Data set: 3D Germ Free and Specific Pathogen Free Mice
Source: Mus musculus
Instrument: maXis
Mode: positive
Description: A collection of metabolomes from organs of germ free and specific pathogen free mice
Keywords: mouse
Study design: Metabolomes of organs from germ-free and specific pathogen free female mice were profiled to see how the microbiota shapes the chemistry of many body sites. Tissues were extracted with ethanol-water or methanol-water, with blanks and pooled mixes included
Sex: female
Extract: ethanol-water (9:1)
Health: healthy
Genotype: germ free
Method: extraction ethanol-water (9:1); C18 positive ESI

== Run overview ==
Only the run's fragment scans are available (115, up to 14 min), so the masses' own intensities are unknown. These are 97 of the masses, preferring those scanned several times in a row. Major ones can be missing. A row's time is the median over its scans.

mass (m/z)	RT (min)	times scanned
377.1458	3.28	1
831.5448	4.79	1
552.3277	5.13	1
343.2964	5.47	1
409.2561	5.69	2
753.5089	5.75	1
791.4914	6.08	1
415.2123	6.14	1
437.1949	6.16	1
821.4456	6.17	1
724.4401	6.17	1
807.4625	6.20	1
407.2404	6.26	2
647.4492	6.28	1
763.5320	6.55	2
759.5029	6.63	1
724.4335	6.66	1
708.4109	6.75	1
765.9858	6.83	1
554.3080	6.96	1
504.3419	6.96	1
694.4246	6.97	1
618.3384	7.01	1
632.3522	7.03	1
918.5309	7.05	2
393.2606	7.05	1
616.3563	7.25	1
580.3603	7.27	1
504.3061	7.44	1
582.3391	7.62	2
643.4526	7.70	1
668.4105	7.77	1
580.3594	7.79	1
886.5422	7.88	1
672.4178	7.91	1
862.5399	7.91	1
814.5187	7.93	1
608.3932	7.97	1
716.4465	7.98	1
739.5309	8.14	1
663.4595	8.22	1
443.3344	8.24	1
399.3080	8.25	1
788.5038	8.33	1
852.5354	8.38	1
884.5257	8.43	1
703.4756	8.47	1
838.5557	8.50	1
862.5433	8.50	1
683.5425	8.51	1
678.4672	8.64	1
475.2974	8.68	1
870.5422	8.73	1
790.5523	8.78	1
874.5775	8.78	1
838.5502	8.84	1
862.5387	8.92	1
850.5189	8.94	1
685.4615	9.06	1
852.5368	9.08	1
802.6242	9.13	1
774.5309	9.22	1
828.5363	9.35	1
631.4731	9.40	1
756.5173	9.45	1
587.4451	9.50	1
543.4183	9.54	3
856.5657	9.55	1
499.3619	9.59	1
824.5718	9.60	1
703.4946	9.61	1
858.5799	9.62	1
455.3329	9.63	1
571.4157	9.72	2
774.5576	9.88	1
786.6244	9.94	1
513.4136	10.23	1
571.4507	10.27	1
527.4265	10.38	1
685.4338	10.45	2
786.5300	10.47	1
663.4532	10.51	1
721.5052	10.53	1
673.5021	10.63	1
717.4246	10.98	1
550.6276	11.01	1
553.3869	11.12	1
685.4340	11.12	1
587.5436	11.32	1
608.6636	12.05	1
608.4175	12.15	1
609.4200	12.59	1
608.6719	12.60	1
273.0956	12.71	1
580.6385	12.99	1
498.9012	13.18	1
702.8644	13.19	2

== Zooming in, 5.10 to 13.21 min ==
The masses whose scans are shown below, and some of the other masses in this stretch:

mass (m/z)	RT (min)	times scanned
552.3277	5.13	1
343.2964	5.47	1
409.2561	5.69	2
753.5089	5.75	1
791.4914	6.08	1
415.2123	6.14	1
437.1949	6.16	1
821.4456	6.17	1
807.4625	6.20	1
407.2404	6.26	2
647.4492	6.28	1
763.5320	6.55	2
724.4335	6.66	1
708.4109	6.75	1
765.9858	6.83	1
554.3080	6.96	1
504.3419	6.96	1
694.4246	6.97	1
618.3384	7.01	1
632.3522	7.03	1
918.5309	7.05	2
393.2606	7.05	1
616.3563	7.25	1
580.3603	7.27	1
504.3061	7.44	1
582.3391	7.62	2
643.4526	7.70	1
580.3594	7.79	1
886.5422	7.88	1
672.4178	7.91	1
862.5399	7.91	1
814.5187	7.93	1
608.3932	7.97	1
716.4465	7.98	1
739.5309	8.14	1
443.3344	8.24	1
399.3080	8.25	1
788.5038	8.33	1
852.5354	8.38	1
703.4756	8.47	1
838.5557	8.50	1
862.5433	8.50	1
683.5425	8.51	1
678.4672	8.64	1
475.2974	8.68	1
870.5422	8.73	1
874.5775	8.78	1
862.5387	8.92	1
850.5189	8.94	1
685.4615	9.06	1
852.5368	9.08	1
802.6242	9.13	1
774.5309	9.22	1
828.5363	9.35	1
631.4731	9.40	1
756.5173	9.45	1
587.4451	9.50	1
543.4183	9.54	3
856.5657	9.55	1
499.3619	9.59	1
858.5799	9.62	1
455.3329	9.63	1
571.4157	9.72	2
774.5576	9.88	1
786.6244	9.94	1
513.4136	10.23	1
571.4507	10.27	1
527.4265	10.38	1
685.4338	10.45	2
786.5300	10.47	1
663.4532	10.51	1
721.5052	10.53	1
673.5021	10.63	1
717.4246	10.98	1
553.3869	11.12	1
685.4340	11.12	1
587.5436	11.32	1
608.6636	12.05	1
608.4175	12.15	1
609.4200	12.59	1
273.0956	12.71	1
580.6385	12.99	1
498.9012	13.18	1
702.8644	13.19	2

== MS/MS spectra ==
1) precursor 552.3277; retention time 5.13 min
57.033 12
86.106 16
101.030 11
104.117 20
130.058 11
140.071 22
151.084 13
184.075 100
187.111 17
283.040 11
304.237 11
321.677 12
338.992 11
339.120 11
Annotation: Best ion formula, uncertain: C26H51NO9P+. Estimated probability 0.54.
Fragment ions:
339.120: C13H24O8P+
187.111: C13H15O+
140.071: C7H10NO2+
57.033: C3H5O+

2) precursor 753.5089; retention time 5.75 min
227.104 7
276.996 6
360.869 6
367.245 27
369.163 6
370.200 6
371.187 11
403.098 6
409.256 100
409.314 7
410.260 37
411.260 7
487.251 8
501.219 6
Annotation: Formula candidates: C40H74NaO11+, score 0.09. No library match.

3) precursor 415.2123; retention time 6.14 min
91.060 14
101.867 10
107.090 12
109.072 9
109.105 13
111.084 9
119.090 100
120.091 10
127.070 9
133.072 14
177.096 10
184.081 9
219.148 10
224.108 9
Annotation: Best ion formula, uncertain: C24H31O6+.

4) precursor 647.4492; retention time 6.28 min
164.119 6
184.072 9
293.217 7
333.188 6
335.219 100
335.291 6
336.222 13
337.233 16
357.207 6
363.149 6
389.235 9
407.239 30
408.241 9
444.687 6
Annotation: Best ion formula, uncertain: C36H64NaO8+. Estimated probability 0.73.
Fragment ions:
407.239: C21H36NaO6+
337.233: C18H34NaO4+
335.291: C20H40NaO2+
335.219: C18H32NaO4+
333.188: C14H30NaO7+

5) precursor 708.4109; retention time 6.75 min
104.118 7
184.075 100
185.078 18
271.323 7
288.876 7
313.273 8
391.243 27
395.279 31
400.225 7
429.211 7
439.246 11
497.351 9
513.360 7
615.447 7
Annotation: By mass alone: 104.118 C4H14N3+. No confident formula. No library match.

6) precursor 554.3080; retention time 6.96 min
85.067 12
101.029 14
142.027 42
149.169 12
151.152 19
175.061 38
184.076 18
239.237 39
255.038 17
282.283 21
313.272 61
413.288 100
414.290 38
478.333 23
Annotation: Best ion formula, uncertain: C25H49NO10P+. Estimated probability 0.81. Likely class: Glycerophospholipids.
Fragment ions:
413.288: C23H41O6+
313.272: C19H37O3+
255.038: C10H9NO7+•
239.237: C16H31O+
142.027: C2H9NO4P+

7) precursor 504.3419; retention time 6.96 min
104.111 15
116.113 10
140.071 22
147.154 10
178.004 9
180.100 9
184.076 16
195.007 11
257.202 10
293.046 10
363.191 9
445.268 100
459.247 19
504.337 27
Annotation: Best ion formula, uncertain: C24H52NNaO6P+. Estimated probability 0.54. Likely class: Glycerophospholipids.
Fragment ions:
504.337: C24H52NNaO6P+ precursor
445.268: C21H43NaO6P+
363.191: C15H33NaO6P+
140.071: C7H10NO2+

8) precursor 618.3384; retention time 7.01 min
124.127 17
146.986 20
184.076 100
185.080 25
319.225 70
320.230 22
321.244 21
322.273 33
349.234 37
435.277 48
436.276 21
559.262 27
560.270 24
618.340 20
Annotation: Best ion formula, uncertain: C28H54NNaO10P+. A better scan would help confirm this. Estimated probability 0.72.
Fragment ions:
618.340: C28H54NNaO10P+ precursor
559.262: C25H45NaO10P+
349.234: C19H34NaO4+

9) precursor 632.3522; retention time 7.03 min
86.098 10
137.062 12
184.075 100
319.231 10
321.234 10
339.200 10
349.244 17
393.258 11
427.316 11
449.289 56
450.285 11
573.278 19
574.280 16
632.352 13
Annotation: Best ion formula, uncertain: C29H56NNaO10P+. Estimated probability 0.74. Likely class: Glycerophospholipids.
Fragment ions:
632.352: C29H56NNaO10P+ precursor
573.278: C26H47NaO10P+
450.285: C23H41NNaO6+

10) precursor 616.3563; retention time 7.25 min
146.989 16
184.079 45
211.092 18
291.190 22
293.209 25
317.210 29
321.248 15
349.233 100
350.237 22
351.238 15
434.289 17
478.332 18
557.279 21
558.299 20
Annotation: Best ion formula, uncertain: C29H56NNaO9P+. This ion alone may not settle the call.

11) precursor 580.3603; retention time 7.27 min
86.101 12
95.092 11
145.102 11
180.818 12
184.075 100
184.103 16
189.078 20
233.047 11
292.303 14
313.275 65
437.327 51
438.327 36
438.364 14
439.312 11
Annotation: Best ion formula, uncertain: C28H55NO9P+. A better scan would help confirm this. Estimated probability 0.71.
Fragment ions:
438.327: C26H47O3P+•
437.327: C26H45O5+
313.275: C19H37O3+
189.078: C11H11NO2+•
145.102: C11H13+

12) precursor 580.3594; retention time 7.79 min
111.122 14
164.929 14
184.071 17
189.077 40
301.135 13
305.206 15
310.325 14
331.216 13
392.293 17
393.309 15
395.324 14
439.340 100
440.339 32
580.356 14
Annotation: Best ion formula, uncertain: C28H55NO9P+. A better scan would help confirm this.

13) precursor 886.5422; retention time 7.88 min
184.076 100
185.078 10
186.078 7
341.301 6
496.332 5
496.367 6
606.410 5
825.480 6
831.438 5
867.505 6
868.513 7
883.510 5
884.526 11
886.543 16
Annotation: Best ion formula, uncertain: C46H81NO13P+. Estimated probability 0.57. Likely class: Glycerophospholipids.
Structure candidates for C46H80NO13P [M+H]+, most likely first:
CCCCCC(O)C=CC1OC(O)CC(O)C1CC=CCCCC(=O)OC(COC(=O)CCCCCCCCc1oc(CCC)c(C)c1C)COP(=O)([O-])OCC[N+](C)(C)C 13%
CCCCCC(O)C=CC1OC(O)CC(O)C1CC=CCCCC(=O)OCC(COP(=O)([O-])OCC[N+](C)(C)C)OC(=O)CCCCCCCCc1oc(CCC)c(C)c1C 11%
CCCCCC(O)C=CC1C(O)CC(O)C1CC(=O)CCCCC(=O)OCC(COP(=O)([O-])OCC[N+](C)(C)C)OC(=O)CCCCCCCCc1oc(CCC)c(C)c1C 10%
CCCCCC(O)C=CC1C(O)CC(O)C1CC(=O)CCCCC(=O)OC(COC(=O)CCCCCCCCc1oc(CCC)c(C)c1C)COP(=O)([O-])OCC[N+](C)(C)C 7%
other 59%
Fragment ions:
886.543: C46H81NO13P+ precursor
606.410: C31H61NO8P+

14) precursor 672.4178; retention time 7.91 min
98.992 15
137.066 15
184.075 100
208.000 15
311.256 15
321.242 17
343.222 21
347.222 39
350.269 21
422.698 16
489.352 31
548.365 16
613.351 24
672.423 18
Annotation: Best ion formula, uncertain: C33H64NNaO9P+. A better scan would help confirm this. Estimated probability 0.78.
Fragment ions:
672.423: C33H64NNaO9P+ precursor
613.351: C30H55NaO9P+
548.365: C32H53O5P+•
489.352: C30H50O3P+
350.269: C21H36NO3+
347.222: C21H31O4+
321.242: C20H33O3+

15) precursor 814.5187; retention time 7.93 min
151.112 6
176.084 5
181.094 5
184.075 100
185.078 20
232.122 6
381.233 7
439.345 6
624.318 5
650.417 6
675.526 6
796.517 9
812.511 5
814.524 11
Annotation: Best ion formula, uncertain: C43H77NO11P+. A better scan would help confirm this. Estimated probability 0.71.
Fragment ions:
814.524: C43H77NO11P+ precursor
796.517: C43H75NO10P+
650.417: C36H61NO7P+
151.112: C10H15O+

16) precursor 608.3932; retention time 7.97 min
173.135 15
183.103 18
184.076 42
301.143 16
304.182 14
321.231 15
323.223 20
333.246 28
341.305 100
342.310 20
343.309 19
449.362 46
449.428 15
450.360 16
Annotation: Best ion formula, uncertain: C30H59NO9P+. A better scan would help confirm this. Estimated probability 0.55.
Fragment ions:
450.360: C27H48NO4+
449.362: C28H49O4+
341.305: C21H41O3+
333.246: C24H31N+•
323.223: C19H31O4+
321.231: C19H31NO3+•
301.143: C18H21O4+

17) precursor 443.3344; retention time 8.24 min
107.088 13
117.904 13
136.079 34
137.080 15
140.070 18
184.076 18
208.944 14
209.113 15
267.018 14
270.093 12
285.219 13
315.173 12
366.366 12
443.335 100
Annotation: No confident formula. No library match.

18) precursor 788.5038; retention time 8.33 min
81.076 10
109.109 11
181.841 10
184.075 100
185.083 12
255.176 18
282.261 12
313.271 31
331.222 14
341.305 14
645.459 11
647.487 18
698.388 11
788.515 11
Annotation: Best ion formula, uncertain: C41H75NO11P+. Estimated probability 0.57.
Fragment ions:
788.515: C41H75NO11P+ precursor
647.487: C39H67O7+
341.305: C21H41O3+
255.176: C18H23O+
185.083: C12H11NO+•

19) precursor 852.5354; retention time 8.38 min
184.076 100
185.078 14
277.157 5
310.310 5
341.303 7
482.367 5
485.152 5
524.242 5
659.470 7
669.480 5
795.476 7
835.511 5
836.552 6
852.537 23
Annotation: Likely formula C46H78NO11P ([M+H]+, ion C46H79NO11P+). Estimated probability 0.74.
Fragment ions:
852.537: C46H79NO11P+ precursor
835.511: C46H76O11P+
795.476: C43H72O11P+
524.242: C26H39NO8P+
310.310: C20H40NO+

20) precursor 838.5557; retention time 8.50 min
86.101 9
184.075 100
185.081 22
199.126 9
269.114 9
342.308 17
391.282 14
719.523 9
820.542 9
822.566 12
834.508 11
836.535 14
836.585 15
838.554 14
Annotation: Probably PC 38:6;O2, C46H80NO10P, as [M+H]+.

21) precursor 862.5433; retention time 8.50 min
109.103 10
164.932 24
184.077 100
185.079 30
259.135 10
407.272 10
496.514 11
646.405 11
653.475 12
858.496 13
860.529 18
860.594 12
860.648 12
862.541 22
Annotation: Best ion formula, uncertain: C44H81NO13P+.

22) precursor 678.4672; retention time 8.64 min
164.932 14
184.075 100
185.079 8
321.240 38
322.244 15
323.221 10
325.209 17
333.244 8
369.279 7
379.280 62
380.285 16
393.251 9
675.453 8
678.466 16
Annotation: Tentatively the lipid PC 27:1;O (C35H68NO9P, [M+H]+). A better scan would help confirm this. Estimated probability 0.70.
Fragment ions:
678.466: C35H69NO9P+ precursor
369.279: C25H37O2+
333.244: C21H33O3+
323.221: C19H31O4+
321.240: C20H33O3+

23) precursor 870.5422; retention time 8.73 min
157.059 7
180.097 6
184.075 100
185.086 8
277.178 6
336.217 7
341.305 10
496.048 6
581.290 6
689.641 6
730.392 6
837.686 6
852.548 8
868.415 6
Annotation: Likely formula C46H80NO12P ([M+H]+, ion C46H81NO12P+). A better scan would help confirm this. Estimated probability 0.73.
Fragment ions:
730.392: C36H61NO12P+
581.290: C30H46O9P+
341.305: C21H41O3+
336.217: C19H30NO4+
277.178: C17H25O3+

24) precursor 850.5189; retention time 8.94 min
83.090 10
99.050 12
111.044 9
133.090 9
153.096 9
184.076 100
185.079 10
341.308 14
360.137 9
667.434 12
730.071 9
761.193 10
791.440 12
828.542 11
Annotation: Tentatively the lipid PC 38:8;O3 (C46H76NO11P, [M+H]+). Estimated probability 0.57.
Fragment ions:
341.308: C24H39N+•
111.044: C6H7O2+

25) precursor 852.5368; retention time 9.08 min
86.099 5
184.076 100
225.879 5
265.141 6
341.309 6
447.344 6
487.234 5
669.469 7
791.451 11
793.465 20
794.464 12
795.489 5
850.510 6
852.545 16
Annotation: Best ion formula, uncertain: C46H79NO11P+. Estimated probability 0.85. Likely class: Glycerophospholipids.
Fragment ions:
852.545: C46H79NO11P+ precursor
794.464: C42H69NO11P+
793.465: C43H70O11P+
487.234: C27H35O8+
447.344: C28H47O4+

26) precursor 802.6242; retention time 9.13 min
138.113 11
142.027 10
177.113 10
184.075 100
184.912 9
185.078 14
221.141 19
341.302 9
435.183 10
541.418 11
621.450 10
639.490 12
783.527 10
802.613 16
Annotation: No confident formula. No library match.

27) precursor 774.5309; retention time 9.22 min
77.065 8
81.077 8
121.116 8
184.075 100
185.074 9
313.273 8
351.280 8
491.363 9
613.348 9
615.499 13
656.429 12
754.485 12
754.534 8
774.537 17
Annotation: Tentatively the lipid PS 35:2 (C41H76NO10P, [M+H]+). A better scan would help confirm this. Estimated probability 0.67.
Fragment ions:
774.537: C41H77NO10P+ precursor
656.429: C35H63NO8P+
615.499: C39H67O5+
491.363: C30H52O3P+
313.273: C19H37O3+

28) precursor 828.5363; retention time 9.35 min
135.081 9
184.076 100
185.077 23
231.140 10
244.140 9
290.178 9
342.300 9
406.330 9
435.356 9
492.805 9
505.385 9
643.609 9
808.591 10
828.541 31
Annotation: Likely formula C44H78NO11P ([M+H]+, ion C44H79NO11P+). Estimated probability 0.79. Likely class: Glycerophospholipids.
Structure candidates for C44H78NO11P [M+H]+, most likely first:
CCCCCC=CCC1C(=CC2OC2CCCC(=O)OC(COC(=O)CCCCCCCCCCCCCCC)COP(=O)([O-])OCC[N+](C)(C)C)C(=O)CC1O 38%
CCC=CCC(O)C=CC1C2CC(OO2)C1CC=CCCCC(=O)OC(COC(=O)CCCCCCCCCCCCCCC)COP(=O)([O-])OCC[N+](C)(C)C 3%
other 59%
Fragment ions:
828.541: C44H79NO11P+ precursor
406.330: C25H44NO3+
342.300: C20H40NO3+
135.081: C9H11O+

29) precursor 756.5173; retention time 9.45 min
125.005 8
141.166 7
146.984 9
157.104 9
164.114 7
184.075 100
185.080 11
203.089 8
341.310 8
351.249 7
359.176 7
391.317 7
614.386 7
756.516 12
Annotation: Tentatively the lipid PS 35:2 (C41H76NO10P, [M+H-H2O]+). Estimated probability 0.57.
Fragment ions:
756.516: C41H75NO9P+ precursor
359.176: C21H28O3P+
146.984: C4H4O4P+

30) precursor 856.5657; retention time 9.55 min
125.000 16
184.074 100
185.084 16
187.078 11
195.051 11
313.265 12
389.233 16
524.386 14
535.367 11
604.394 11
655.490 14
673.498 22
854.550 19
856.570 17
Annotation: Best ion formula, uncertain: C46H83NO11P+. Estimated probability 0.57.
Fragment ions:
856.570: C46H83NO11P+ precursor
524.386: C30H55NO4P+
389.233: C23H33O5+
185.084: C12H11NO+•
125.000: C2H6O4P+

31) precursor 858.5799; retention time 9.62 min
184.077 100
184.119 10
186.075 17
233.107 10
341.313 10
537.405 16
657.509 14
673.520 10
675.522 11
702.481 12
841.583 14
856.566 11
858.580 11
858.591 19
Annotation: Likely formula C46H84NO11P ([M+H]+, ion C46H85NO11P+). A better scan would help confirm this. Estimated probability 0.72.
Fragment ions:
858.591: C46H85NO11P+ precursor
858.580: C46H85NO11P+ precursor
841.583: C46H84NO10P+•
537.405: C32H58O4P+

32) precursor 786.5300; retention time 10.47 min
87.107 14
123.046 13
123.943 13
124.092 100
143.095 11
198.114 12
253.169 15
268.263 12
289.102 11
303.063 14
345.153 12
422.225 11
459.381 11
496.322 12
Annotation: Best ion formula, uncertain: C42H77NO10P+. A better scan would help confirm this.

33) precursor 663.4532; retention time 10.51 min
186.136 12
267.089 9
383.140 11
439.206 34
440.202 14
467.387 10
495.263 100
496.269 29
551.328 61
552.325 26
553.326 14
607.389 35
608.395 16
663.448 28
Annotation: [M+H]+ of C42H63O4P; best candidate, uncertain: Tris(2,4-di-tert-butylphenyl)phosphate, CC(C)(C)c1ccc(OP(=O)(Oc2ccc(C(C)(C)C)cc2C(C)(C)C)Oc2ccc(C(C)(C)C)cc2C(C)(C)C)c(C(C)(C)C)c1. Estimated probability 0.54.
Structure candidates for C42H63O4P [M+H]+, most likely first:
Tris(2,4-di-tert-butylphenyl)phosphate, CC(C)(C)c1ccc(OP(=O)(Oc2ccc(C(C)(C)C)cc2C(C)(C)C)Oc2ccc(C(C)(C)C)cc2C(C)(C)C)c(C(C)(C)C)c1 54%
tris(2,6-ditert-butylphenyl) phosphate, CC(C)(C)c1cccc(C(C)(C)C)c1OP(=O)(Oc1c(C(C)(C)C)cccc1C(C)(C)C)Oc1c(C(C)(C)C)cccc1C(C)(C)C 4%
other 42%
Fragment ions:
663.448: C42H64O4P+ precursor
607.389: C38H56O4P+
551.328: C34H48O4P+
495.263: C30H40O4P+
439.206: C26H32O4P+
383.140: C22H24O4P+

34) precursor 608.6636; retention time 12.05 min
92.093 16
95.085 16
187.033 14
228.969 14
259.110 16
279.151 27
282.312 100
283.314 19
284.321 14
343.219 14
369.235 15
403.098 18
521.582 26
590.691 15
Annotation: By mass alone: 95.085 C7H11+. No confident formula. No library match.

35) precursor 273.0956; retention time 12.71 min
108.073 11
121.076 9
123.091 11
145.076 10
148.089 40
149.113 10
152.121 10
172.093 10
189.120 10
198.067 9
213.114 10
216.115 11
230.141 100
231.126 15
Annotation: By mass alone: 145.076 C9H9N2+, 123.091 C7H11N2+, 121.076 C7H9N2+. No confident formula. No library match.

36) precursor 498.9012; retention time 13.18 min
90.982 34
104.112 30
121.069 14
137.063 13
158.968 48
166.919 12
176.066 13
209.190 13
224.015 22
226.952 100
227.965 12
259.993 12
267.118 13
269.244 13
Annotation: Likely salt cluster ion. A better scan would help confirm this. Estimated probability 0.76.

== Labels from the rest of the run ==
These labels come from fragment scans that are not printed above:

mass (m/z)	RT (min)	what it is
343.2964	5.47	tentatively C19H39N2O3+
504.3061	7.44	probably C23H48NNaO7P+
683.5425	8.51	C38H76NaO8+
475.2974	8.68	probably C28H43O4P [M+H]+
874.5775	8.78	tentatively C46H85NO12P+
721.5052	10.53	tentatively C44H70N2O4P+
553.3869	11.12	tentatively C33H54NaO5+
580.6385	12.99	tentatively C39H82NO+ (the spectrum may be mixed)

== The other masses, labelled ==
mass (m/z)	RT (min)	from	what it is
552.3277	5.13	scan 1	tentatively C26H51NO9P+
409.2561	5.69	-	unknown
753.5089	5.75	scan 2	unknown
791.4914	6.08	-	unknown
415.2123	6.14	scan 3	tentatively C24H31O6+
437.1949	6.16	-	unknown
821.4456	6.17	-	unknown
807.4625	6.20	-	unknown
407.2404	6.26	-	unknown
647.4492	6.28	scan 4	tentatively C36H64NaO8+
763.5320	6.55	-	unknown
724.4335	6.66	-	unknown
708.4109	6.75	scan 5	unknown
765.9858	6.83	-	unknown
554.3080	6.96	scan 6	tentatively C25H49NO10P+
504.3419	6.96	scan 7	tentatively C24H52NNaO6P+
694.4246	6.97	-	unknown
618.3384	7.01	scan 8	tentatively C28H54NNaO10P+
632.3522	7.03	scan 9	tentatively C29H56NNaO10P+
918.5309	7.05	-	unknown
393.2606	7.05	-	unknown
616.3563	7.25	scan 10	tentatively C29H56NNaO9P+
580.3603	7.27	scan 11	tentatively C28H55NO9P+
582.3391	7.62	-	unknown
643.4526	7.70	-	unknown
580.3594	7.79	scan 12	tentatively C28H55NO9P+
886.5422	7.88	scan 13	tentatively C46H81NO13P+
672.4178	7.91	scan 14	tentatively C33H64NNaO9P+
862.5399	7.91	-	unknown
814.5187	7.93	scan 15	tentatively C43H77NO11P+
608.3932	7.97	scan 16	tentatively C30H59NO9P+
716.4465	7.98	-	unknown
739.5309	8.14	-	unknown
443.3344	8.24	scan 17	unknown
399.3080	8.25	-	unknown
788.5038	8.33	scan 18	tentatively C41H75NO11P+
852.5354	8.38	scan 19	probably C46H78NO11P [M+H]+
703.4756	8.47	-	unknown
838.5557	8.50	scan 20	likely PC 38:6;O2, C46H80NO10P [M+H]+
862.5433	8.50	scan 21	tentatively C44H81NO13P+
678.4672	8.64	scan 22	tentatively PC 27:1;O, C35H68NO9P [M+H]+
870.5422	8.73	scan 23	probably C46H80NO12P [M+H]+
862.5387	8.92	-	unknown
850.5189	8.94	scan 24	tentatively PC 38:8;O3, C46H76NO11P [M+H]+
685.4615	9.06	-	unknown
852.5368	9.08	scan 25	tentatively C46H79NO11P+
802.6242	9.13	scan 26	unknown
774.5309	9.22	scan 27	tentatively PS 35:2, C41H76NO10P [M+H]+
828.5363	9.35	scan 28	probably C44H78NO11P [M+H]+
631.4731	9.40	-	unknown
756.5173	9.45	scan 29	tentatively PS 35:2, C41H76NO10P [M+H-H2O]+
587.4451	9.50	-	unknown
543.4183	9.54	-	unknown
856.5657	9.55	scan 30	tentatively C46H83NO11P+
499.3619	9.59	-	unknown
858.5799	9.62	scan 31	probably C46H84NO11P [M+H]+
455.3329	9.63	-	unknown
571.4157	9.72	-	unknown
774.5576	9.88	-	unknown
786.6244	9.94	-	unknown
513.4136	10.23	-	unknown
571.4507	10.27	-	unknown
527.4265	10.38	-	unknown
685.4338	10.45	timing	probably [M+Na]+ of the molecule that gives 663.4532 (tentatively Tris(2,4-di-tert-butylphenyl)phosphate), usually a lab contaminant
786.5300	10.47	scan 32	tentatively C42H77NO10P+
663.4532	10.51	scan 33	tentatively Tris(2,4-di-tert-butylphenyl)phosphate, C42H63O4P [M+H]+, usually a lab contaminant
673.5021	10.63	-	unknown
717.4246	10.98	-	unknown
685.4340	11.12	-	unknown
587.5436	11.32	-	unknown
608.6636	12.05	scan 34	unknown
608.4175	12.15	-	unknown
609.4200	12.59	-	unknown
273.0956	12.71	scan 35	unknown
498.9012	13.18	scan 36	probably a salt cluster ion
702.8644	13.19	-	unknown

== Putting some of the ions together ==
- At 10.51 min, 2 masses probably come from one molecule, tentatively Tris(2,4-di-tert-butylphenyl)phosphate (C42H63O4P), usually a lab contaminant: 663.4532 [M+H]+ and 685.4338 [M+Na]+.